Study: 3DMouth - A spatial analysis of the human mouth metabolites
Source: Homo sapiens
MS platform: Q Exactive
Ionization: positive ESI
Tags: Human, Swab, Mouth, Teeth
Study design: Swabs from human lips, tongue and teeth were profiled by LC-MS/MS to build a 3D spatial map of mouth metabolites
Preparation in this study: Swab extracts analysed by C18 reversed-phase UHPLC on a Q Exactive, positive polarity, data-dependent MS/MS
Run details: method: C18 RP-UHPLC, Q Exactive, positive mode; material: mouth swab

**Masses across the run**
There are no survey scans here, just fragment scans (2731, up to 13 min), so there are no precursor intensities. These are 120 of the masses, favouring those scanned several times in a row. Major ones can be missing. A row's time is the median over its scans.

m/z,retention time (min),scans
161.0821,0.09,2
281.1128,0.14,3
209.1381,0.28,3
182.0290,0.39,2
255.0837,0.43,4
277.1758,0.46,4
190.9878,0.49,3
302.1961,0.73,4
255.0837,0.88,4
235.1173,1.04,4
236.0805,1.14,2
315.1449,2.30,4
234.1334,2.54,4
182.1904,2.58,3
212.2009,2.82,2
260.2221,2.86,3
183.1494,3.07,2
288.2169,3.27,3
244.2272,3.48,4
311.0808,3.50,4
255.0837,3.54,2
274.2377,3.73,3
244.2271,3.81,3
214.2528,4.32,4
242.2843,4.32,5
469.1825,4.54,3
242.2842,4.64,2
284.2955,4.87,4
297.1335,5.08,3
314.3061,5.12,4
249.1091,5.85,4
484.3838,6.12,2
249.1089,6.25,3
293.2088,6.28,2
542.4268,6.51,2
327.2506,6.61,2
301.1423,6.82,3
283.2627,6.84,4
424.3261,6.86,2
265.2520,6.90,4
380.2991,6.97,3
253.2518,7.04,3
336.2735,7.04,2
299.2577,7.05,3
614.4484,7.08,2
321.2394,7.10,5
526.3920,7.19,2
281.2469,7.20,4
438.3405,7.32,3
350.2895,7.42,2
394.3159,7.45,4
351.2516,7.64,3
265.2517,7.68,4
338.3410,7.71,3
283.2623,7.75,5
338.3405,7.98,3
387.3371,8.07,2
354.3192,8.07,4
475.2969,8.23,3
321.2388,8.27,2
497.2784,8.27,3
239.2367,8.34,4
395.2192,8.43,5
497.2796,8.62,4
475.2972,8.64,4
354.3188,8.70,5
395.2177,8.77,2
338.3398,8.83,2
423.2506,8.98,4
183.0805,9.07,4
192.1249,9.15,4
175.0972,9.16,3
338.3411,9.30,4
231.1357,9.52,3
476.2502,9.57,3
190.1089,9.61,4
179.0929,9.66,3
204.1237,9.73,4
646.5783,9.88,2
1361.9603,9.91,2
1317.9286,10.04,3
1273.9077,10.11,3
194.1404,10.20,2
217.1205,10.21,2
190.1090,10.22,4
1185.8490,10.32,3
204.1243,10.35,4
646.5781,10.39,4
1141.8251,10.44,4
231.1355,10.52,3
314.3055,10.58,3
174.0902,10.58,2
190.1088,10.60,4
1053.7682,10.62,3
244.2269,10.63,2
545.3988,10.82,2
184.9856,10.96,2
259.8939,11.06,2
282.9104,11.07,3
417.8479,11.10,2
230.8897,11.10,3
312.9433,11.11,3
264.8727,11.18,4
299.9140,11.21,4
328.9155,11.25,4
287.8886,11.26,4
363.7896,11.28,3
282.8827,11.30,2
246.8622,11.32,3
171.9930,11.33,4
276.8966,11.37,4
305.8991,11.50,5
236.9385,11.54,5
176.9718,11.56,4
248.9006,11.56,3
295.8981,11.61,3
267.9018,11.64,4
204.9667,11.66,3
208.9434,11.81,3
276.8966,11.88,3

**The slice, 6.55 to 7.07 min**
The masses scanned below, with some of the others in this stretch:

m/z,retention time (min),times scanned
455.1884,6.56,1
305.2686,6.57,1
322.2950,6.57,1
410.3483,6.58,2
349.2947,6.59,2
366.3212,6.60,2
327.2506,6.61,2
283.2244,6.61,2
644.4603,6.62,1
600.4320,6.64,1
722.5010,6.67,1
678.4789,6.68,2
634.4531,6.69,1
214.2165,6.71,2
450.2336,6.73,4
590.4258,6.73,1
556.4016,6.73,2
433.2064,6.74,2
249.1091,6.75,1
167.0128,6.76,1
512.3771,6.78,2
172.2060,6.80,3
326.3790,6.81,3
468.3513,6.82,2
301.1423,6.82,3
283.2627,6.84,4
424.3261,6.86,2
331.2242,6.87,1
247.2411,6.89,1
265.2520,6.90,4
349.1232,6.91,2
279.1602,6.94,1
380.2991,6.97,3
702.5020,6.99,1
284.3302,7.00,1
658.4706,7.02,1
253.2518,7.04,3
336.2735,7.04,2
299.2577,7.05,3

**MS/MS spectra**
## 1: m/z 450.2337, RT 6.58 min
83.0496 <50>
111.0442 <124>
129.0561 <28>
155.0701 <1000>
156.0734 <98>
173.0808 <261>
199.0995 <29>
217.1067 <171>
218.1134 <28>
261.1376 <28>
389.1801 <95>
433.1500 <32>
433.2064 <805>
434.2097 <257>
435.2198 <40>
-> Likely 1,4,7,14,17,20-hexaoxacyclohexacosane-8,13,21,26-tetrone, O=C1CCCCC(=O)OCCOCCOC(=O)CCCCC(=O)OCCOCCO1 (C20H32O10, [M+NH4]+).
Ranked candidates for C20H32O10 [M+NH4]+: 1,4,7,14,17,20-hexaoxacyclohexacosane-8,13,21,26-tetrone, O=C1CCCCC(=O)OCCOCCOC(=O)CCCCC(=O)OCCOCCO1, p=0.74 | something else, p=0.26
Peak assignments: m/z 83.0496 C5H7O+ | m/z 111.0442 C6H7O2+ | m/z 155.0701 C8H11O3+ | m/z 173.0808 C8H13O4+ | m/z 217.1067 C10H17O5+ | m/z 389.1801 C18H29O9+ (loss of C2H7NO) | m/z 433.2064 C20H33O10+ (loss of NH3)

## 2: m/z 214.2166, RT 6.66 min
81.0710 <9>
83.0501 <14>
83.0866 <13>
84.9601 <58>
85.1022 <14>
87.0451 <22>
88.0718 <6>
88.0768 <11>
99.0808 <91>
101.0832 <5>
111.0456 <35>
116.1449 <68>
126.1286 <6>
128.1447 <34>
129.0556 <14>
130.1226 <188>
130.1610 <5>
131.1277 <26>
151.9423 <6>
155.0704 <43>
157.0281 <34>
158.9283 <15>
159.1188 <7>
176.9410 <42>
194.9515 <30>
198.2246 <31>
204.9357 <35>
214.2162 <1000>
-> Best ion formula, uncertain: C13H28NO+. A better scan would help confirm this.
Peak assignments: m/z 81.0710 C6H9+ | m/z 83.0501 C5H7O+ | m/z 83.0866 C6H11+ | m/z 85.1022 C6H13+ | m/z 88.0768 C4H10NO+ | m/z 99.0808 C6H11O+ | m/z 116.1449 C7H18N+ (loss of C6H10O) | m/z 128.1447 C8H18N+ (loss of C5H10O) | m/z 130.1226 C7H16NO+ (loss of C6H12) | m/z 214.2162 C13H28NO+ precursor

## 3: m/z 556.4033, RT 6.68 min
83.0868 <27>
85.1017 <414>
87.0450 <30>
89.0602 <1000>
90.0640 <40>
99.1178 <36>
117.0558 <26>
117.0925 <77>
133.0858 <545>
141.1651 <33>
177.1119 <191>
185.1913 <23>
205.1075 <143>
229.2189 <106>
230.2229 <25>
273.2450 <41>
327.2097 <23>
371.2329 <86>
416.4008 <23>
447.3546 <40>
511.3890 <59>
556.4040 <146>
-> Best ion formula, uncertain: C27H58NO10+. A better scan would help confirm this.
Ranked candidates for C27H54O10 [M+NH4]+: CCCCCCCCCCCOCCOCCOCCOCCOCCOCCOCCOCC(=O)O, p=0.28 | something else, p=0.72
Peak assignments: m/z 85.1017 C6H13+ | m/z 89.0602 C4H9O2+ | m/z 117.0925 C6H13O2+ | m/z 133.0858 C6H13O3+ | m/z 177.1119 C8H17O4+ | m/z 205.1075 C9H17O5+ | m/z 229.2189 C14H29O2+ | m/z 273.2450 C16H33O3+ | m/z 371.2329 C16H35O9+ | m/z 511.3890 C26H55O9+ (loss of CH3NO) | m/z 556.4040 C27H58NO10+ precursor

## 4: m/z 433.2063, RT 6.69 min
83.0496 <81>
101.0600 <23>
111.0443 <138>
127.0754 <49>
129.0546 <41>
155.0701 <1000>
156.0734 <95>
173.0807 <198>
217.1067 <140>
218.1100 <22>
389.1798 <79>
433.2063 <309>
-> [M+H]+ of C20H32O10; best candidate, uncertain: 1,4,7,14,17,20-hexaoxacyclohexacosane-8,13,21,26-tetrone, O=C1CCCCC(=O)OCCOCCOC(=O)CCCCC(=O)OCCOCCO1.
Ranked candidates for C20H32O10 [M+H]+: 1,4,7,14,17,20-hexaoxacyclohexacosane-8,13,21,26-tetrone, O=C1CCCCC(=O)OCCOCCOC(=O)CCCCC(=O)OCCOCCO1, p=0.67 | something else, p=0.33
Peak assignments: m/z 83.0496 C5H7O+ | m/z 111.0443 C6H7O2+ | m/z 127.0754 C7H11O2+ | m/z 129.0546 C6H9O3+ | m/z 155.0701 C8H11O3+ | m/z 173.0807 C8H13O4+ | m/z 217.1067 C10H17O5+ | m/z 389.1798 C18H29O9+ (loss of C2H4O) | m/z 433.2063 C20H33O10+ precursor

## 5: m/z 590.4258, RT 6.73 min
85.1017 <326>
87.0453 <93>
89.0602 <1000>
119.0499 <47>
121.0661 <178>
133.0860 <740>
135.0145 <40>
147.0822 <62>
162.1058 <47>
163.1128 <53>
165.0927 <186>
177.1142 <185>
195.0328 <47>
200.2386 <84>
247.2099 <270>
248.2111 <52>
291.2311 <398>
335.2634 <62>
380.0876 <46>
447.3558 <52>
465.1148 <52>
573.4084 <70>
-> Tentatively CCCCCCCCCc1ccc(OCCOCCOCCOCCOCCOCCOCCOCCO)cc1 or a related isomer (C31H56O9, [M+NH4]+).
Ranked candidates for C31H56O9 [M+NH4]+: CCCCCCCCCc1ccc(OCCOCCOCCOCCOCCOCCOCCOCCO)cc1, p=0.30 | CCCCCCC(C)(C)c1ccc(OCCOCCOCCOCCOCCOCCOCCOCCO)cc1, p=0.20 | something else, p=0.50
Peak assignments: m/z 85.1017 C6H13+ | m/z 87.0453 C4H7O2+ | m/z 119.0499 C8H7O+ | m/z 121.0661 C8H9O+ | m/z 147.0822 C10H11O+ | m/z 163.1128 C11H15O+ | m/z 165.0927 C10H13O2+ | m/z 200.2386 C13H30N+ | m/z 291.2311 C19H31O2+

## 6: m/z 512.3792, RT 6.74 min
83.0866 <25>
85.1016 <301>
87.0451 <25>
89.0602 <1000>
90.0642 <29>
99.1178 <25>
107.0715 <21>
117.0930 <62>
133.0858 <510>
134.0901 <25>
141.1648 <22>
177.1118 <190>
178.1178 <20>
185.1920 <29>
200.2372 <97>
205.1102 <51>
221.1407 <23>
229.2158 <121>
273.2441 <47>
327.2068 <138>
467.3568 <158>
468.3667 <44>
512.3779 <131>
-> Precursor loses CH3NO to 467.3568. Fragments with one fitting formula: 117.0930 C6H13O2+, 89.0602 C4H9O2+, 85.1016 C6H13+. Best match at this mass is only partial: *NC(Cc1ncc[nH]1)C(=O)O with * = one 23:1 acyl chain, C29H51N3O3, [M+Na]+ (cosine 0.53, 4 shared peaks).

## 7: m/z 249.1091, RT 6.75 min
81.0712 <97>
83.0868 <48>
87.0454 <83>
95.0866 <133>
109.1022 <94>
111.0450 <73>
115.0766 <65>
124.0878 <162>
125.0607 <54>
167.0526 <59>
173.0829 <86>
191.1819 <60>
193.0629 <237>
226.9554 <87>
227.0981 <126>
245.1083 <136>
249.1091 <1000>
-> Fragments with one fitting formula: 109.1022 C8H13+, 95.0866 C7H11+, 87.0454 C4H7O2+, 83.0868 C6H11+, 81.0712 C6H9+.

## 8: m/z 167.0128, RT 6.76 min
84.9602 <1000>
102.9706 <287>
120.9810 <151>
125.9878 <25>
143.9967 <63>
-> Likely inorganic or metal-containing ion.

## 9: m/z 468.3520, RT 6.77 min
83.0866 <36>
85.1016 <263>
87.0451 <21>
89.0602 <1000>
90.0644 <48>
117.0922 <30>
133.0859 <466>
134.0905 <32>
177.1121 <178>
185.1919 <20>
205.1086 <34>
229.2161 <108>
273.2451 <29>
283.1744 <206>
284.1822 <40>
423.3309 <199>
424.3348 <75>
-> Best ion formula, uncertain: C23H50NO8+. This spectrum alone may not be enough to confirm it.
Peak assignments: m/z 85.1016 C6H13+ | m/z 89.0602 C4H9O2+ | m/z 133.0859 C6H13O3+ | m/z 177.1121 C8H17O4+ | m/z 229.2161 C14H29O2+ | m/z 283.1744 C12H27O7+ | m/z 423.3309 C22H47O7+ (loss of CH3NO)

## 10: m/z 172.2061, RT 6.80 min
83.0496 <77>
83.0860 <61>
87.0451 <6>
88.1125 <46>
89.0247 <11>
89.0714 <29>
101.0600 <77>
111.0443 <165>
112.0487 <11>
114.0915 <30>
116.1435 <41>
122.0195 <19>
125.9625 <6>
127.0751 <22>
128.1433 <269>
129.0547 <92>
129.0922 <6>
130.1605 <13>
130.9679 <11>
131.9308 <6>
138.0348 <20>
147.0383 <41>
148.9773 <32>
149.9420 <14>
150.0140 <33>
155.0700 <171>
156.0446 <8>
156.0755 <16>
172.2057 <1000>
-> Best ion formula, uncertain: C11H26N+. This spectrum alone may not be enough to confirm it.

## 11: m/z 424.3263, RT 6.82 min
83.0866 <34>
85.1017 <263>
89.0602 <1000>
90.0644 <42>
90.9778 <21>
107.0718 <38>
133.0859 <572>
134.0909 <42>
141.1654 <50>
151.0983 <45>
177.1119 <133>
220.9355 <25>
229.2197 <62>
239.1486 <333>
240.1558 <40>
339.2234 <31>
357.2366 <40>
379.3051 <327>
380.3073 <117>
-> Best ion formula, uncertain: C21H46NO7+.
Ranked candidates for C21H42O7 [M+NH4]+: CCCCCCCCCCOCCOCCOCCOCCOCCOC=O (in silico), p=0.13 | something else, p=0.87
Peak assignments: m/z 85.1017 C6H13+ | m/z 89.0602 C4H9O2+ | m/z 133.0859 C6H13O3+ | m/z 141.1654 C10H21+ | m/z 151.0983 C6H15O4+ | m/z 177.1119 C8H17O4+ | m/z 239.1486 C10H23O6+ | m/z 379.3051 C20H43O6+ (loss of CH3NO)

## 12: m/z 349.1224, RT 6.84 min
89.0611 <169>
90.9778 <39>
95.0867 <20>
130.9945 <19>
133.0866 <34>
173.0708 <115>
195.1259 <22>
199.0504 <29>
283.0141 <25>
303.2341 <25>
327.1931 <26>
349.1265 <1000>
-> Fragments with one fitting formula: 95.0867 C7H11+, 89.0611 C4H9O2+. Candidate ion formulas, none certain: C17H21N2O4S+ 0.43.

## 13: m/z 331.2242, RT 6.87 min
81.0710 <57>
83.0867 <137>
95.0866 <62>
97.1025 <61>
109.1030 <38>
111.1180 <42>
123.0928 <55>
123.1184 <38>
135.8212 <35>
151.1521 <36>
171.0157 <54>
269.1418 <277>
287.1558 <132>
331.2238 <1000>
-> Fragments with one fitting formula: 123.1184 C9H15+, 123.0928 C7H11N2+, 111.1180 C8H15+, 109.1030 C8H13+, 97.1025 C7H13+, 95.0866 C7H11+, 83.0867 C6H11+, 81.0710 C6H9+.

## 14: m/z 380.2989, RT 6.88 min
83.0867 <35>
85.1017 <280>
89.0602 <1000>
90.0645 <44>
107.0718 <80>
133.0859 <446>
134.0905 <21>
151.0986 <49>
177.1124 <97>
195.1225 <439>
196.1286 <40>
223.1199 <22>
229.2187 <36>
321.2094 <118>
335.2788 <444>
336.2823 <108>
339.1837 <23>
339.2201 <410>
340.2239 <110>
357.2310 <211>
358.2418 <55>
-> Ion C19H42NO6+, likely [M+NH4]+ of C19H38O6; structure open. Class: Carboxylic acids and derivatives. A better scan would help confirm this.
Ranked candidates for C19H38O6 [M+NH4]+: CCCCCCCCCCOCCOCCOCCOCCOC=O (in silico), p=0.17 | something else, p=0.83
Peak assignments: m/z 85.1017 C6H13+ | m/z 89.0602 C4H9O2+ | m/z 107.0718 C4H11O3+ | m/z 133.0859 C6H13O3+ | m/z 151.0986 C6H15O4+ | m/z 177.1124 C8H17O4+ | m/z 195.1225 C8H19O5+ | m/z 335.2788 C18H39O5+ (loss of CH3NO)

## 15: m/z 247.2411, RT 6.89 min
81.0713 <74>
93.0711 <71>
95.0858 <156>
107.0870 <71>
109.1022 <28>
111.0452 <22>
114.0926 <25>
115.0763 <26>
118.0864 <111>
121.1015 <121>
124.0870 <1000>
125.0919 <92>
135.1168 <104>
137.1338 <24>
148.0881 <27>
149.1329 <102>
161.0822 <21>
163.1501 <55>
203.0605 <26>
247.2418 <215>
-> The ion is C18H31+. A better scan would help confirm this. Much of the strong signal is not assigned to this ion.

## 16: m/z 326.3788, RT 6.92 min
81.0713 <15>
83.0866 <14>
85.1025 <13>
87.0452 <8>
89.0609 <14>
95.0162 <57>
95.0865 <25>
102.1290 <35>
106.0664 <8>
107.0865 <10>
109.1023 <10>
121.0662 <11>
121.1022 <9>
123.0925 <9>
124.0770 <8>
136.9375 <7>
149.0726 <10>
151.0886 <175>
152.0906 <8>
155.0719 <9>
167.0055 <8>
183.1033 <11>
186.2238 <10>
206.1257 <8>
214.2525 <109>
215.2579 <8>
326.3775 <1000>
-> Best ion formula, uncertain: C22H48N+. A better scan would help confirm this.

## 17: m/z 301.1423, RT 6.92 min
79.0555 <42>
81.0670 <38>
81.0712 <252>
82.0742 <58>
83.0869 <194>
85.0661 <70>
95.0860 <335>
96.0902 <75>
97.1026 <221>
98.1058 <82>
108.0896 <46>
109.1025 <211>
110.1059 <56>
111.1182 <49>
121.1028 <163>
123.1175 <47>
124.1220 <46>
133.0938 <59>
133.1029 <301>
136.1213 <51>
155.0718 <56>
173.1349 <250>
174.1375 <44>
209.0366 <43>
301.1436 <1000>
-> Ion C16H22NaO4+, likely [M+Na]+ of C16H22O4; structure open. A better scan would help confirm this.
Peak assignments: m/z 79.0555 C6H7+ | m/z 81.0712 C6H9+ | m/z 83.0869 C6H11+ | m/z 85.0661 C5H9O+ | m/z 95.0860 C7H11+ | m/z 97.1026 C7H13+ | m/z 109.1025 C8H13+ | m/z 111.1182 C8H15+ | m/z 121.1028 C9H13+ | m/z 123.1175 C9H15+ | m/z 133.1029 C10H13+ | m/z 155.0718 C8H11O3+ | m/z 173.1349 C13H17+ | m/z 301.1436 C16H22NaO4+ precursor

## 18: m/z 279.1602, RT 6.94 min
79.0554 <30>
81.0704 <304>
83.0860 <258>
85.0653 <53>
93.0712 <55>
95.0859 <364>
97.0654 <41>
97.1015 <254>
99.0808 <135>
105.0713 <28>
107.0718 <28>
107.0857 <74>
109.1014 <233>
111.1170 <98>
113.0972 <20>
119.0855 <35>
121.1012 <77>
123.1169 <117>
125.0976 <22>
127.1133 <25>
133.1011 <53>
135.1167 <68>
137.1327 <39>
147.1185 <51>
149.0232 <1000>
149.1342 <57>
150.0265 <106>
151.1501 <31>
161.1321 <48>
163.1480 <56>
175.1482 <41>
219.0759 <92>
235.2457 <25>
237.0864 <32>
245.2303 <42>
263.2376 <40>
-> Ion C16H23O4+, likely [M+H]+ of C16H22O4; structure open.
Ranked candidates for C16H22O4 [M+H]+: Dibutyl phthalate, CCCCOC(=O)c1ccccc1C(=O)OCCCC, p=0.27 | Diisobutyl phthalate, CC(C)COC(=O)c1ccccc1C(=O)OCC(C)C, p=0.11 | Di-tert-butyl phthalate, CC(C)(C)OC(=O)c1ccccc1C(=O)OC(C)(C)C, p=0.03 | something else, p=0.59
Peak assignments: m/z 81.0704 C6H9+ | m/z 83.0860 C6H11+ | m/z 85.0653 C5H9O+ | m/z 93.0712 C7H9+ | m/z 95.0859 C7H11+ | m/z 97.0654 C6H9O+ | m/z 97.1015 C7H13+ | m/z 99.0808 C6H11O+ | m/z 107.0857 C8H11+ | m/z 109.1014 C8H13+ | m/z 111.1170 C8H15+ | m/z 121.1012 C9H13+ | m/z 123.1169 C9H15+ | m/z 133.1011 C10H13+ | m/z 135.1167 C10H15+ | m/z 147.1185 C11H15+ | m/z 149.0232 C8H5O3+ | m/z 149.1342 C11H17+ | m/z 161.1321 C12H17+ | m/z 163.1480 C12H19+ | m/z 175.1482 C13H19+

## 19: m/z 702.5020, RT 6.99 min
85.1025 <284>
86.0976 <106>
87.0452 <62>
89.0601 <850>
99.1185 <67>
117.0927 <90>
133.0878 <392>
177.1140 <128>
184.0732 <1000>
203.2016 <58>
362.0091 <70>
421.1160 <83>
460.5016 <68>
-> Fragments with one fitting formula: 99.1185 C7H15+, 89.0601 C4H9O2+, 87.0452 C4H7O2+, 86.0976 C5H12N+, 85.1025 C6H13+.

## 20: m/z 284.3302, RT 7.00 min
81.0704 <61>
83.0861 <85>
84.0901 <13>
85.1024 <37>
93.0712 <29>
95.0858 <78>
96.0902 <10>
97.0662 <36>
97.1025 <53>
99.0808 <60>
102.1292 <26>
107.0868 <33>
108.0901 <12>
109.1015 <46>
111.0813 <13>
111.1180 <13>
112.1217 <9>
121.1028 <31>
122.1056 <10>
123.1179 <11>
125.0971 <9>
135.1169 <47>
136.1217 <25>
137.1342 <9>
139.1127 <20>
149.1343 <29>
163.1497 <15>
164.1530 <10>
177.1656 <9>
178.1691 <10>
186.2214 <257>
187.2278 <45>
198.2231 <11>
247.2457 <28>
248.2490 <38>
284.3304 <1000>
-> The ion is C19H42N+. A better scan would help confirm this.

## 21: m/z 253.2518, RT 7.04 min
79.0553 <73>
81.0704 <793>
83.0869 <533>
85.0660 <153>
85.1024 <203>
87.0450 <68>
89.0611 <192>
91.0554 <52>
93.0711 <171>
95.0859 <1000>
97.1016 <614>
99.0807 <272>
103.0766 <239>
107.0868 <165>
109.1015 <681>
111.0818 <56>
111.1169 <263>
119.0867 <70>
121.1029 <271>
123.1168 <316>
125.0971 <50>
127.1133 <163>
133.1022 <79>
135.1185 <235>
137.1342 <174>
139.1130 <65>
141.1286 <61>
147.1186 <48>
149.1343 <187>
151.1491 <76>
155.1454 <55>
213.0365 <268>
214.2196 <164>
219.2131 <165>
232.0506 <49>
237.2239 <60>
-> Best ion formula, uncertain: C17H33O+. A better scan would help confirm this.
Peak assignments: m/z 79.0553 C6H7+ | m/z 81.0704 C6H9+ | m/z 83.0869 C6H11+ | m/z 85.0660 C5H9O+ | m/z 85.1024 C6H13+ | m/z 93.0711 C7H9+ | m/z 95.0859 C7H11+ | m/z 97.1016 C7H13+ | m/z 99.0807 C6H11O+ | m/z 107.0868 C8H11+ | m/z 109.1015 C8H13+ | m/z 111.0818 C7H11O+ | m/z 111.1169 C8H15+ | m/z 121.1029 C9H13+ | m/z 123.1168 C9H15+ | m/z 125.0971 C8H13O+ | m/z 127.1133 C8H15O+ | m/z 135.1185 C10H15+ | m/z 137.1342 C10H17+ | m/z 139.1130 C9H15O+ | m/z 141.1286 C9H17O+ | m/z 151.1491 C11H19+ | m/z 155.1454 C10H19O+ (loss of C7H14) | m/z 219.2131 C16H27+ | m/z 237.2239 C16H29O+ (loss of CH4)

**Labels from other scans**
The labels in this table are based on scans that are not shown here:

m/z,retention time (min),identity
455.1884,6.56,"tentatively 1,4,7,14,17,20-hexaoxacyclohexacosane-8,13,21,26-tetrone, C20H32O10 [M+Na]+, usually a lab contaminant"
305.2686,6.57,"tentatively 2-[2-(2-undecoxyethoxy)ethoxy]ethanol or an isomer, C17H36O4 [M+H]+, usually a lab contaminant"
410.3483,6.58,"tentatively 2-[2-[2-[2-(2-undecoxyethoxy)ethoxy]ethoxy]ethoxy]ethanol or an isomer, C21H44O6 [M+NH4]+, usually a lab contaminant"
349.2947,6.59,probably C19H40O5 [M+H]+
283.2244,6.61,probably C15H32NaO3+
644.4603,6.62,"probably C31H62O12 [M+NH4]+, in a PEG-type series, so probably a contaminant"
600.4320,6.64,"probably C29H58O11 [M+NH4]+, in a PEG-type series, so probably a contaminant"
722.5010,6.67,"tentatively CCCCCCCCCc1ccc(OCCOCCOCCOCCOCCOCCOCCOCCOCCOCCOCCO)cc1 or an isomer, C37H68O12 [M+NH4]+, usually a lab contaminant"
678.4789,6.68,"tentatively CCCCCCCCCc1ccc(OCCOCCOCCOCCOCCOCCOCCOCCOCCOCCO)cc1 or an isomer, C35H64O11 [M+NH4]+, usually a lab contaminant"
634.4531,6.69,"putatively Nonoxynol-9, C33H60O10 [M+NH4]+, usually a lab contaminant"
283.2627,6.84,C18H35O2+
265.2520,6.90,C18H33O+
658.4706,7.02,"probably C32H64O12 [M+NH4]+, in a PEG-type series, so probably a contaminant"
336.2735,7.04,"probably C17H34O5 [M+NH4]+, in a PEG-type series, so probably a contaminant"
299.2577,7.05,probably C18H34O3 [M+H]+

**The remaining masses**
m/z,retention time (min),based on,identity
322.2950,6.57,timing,"probably [M+NH4]+ of the molecule that gives 305.2686 (tentatively 2-[2-(2-undecoxyethoxy)ethoxy]ethanol or an isomer), usually a lab contaminant"
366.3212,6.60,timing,probably [M+NH4]+ of the molecule that gives 349.2947 (C19H40O5)
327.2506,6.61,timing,"probably [M+Na]+ of the molecule that gives 305.2686 (tentatively 2-[2-(2-undecoxyethoxy)ethoxy]ethanol or an isomer), usually a lab contaminant"
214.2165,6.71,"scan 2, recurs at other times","tentatively C13H28NO+ (perhaps background, or a peak's tail)"
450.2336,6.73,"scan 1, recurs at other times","likely 1,4,7,14,17,20-hexaoxacyclohexacosane-8,13,21,26-tetrone, C20H32O10 [M+NH4]+, usually a lab contaminant (perhaps background, or a peak's tail)"
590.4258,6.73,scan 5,"tentatively CCCCCCCCCc1ccc(OCCOCCOCCOCCOCCOCCOCCOCCO)cc1 or an isomer, C31H56O9 [M+NH4]+, usually a lab contaminant"
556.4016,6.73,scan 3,"tentatively C27H58NO10+, in a PEG-type series, so probably a contaminant"
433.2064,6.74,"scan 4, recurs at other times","tentatively 1,4,7,14,17,20-hexaoxacyclohexacosane-8,13,21,26-tetrone, C20H32O10 [M+H]+, usually a lab contaminant (perhaps background, or a peak's tail)"
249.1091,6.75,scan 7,unlabelled
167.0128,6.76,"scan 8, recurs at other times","probably an inorganic or metal-containing ion (perhaps background, or a peak's tail)"
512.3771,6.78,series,"likely an ethoxylated polymer, in a series 44.026 Da apart in neutral mass"
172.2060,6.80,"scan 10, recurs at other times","tentatively C11H26N+ (perhaps background, or a peak's tail)"
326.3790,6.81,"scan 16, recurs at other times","tentatively C22H48N+ (perhaps background, or a peak's tail)"
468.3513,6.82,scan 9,"tentatively C23H50NO8+, in a PEG-type series, so probably a contaminant"
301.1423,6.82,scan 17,probably C16H22O4 [M+Na]+
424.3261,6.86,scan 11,"tentatively C21H46NO7+, in a PEG-type series, so probably a contaminant"
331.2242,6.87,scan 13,unlabelled
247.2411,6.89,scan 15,probably C18H31+ (the spectrum may be mixed)
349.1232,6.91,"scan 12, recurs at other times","unlabelled (perhaps background, or a peak's tail)"
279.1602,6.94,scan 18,probably C16H22O4 [M+H]+
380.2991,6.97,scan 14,"probably C19H38O6 [M+NH4]+, in a PEG-type series, so probably a contaminant"
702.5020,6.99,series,"likely an ethoxylated polymer, in a series 44.026 Da apart in neutral mass"
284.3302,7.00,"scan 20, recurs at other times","probably C19H42N+ (perhaps background, or a peak's tail)"
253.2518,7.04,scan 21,tentatively C17H33O+

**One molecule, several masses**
- At 6.57 min, 3 masses probably come from one molecule, tentatively 2-[2-(2-undecoxyethoxy)ethoxy]ethanol or an isomer (C17H36O4), usually a lab contaminant: 305.2686 [M+H]+, 327.2506 [M+Na]+ and 322.2950 [M+NH4]+.
- At 6.59 min, 2 masses probably come from one molecule, C19H40O5: 349.2947 [M+H]+ and 366.3212 [M+NH4]+.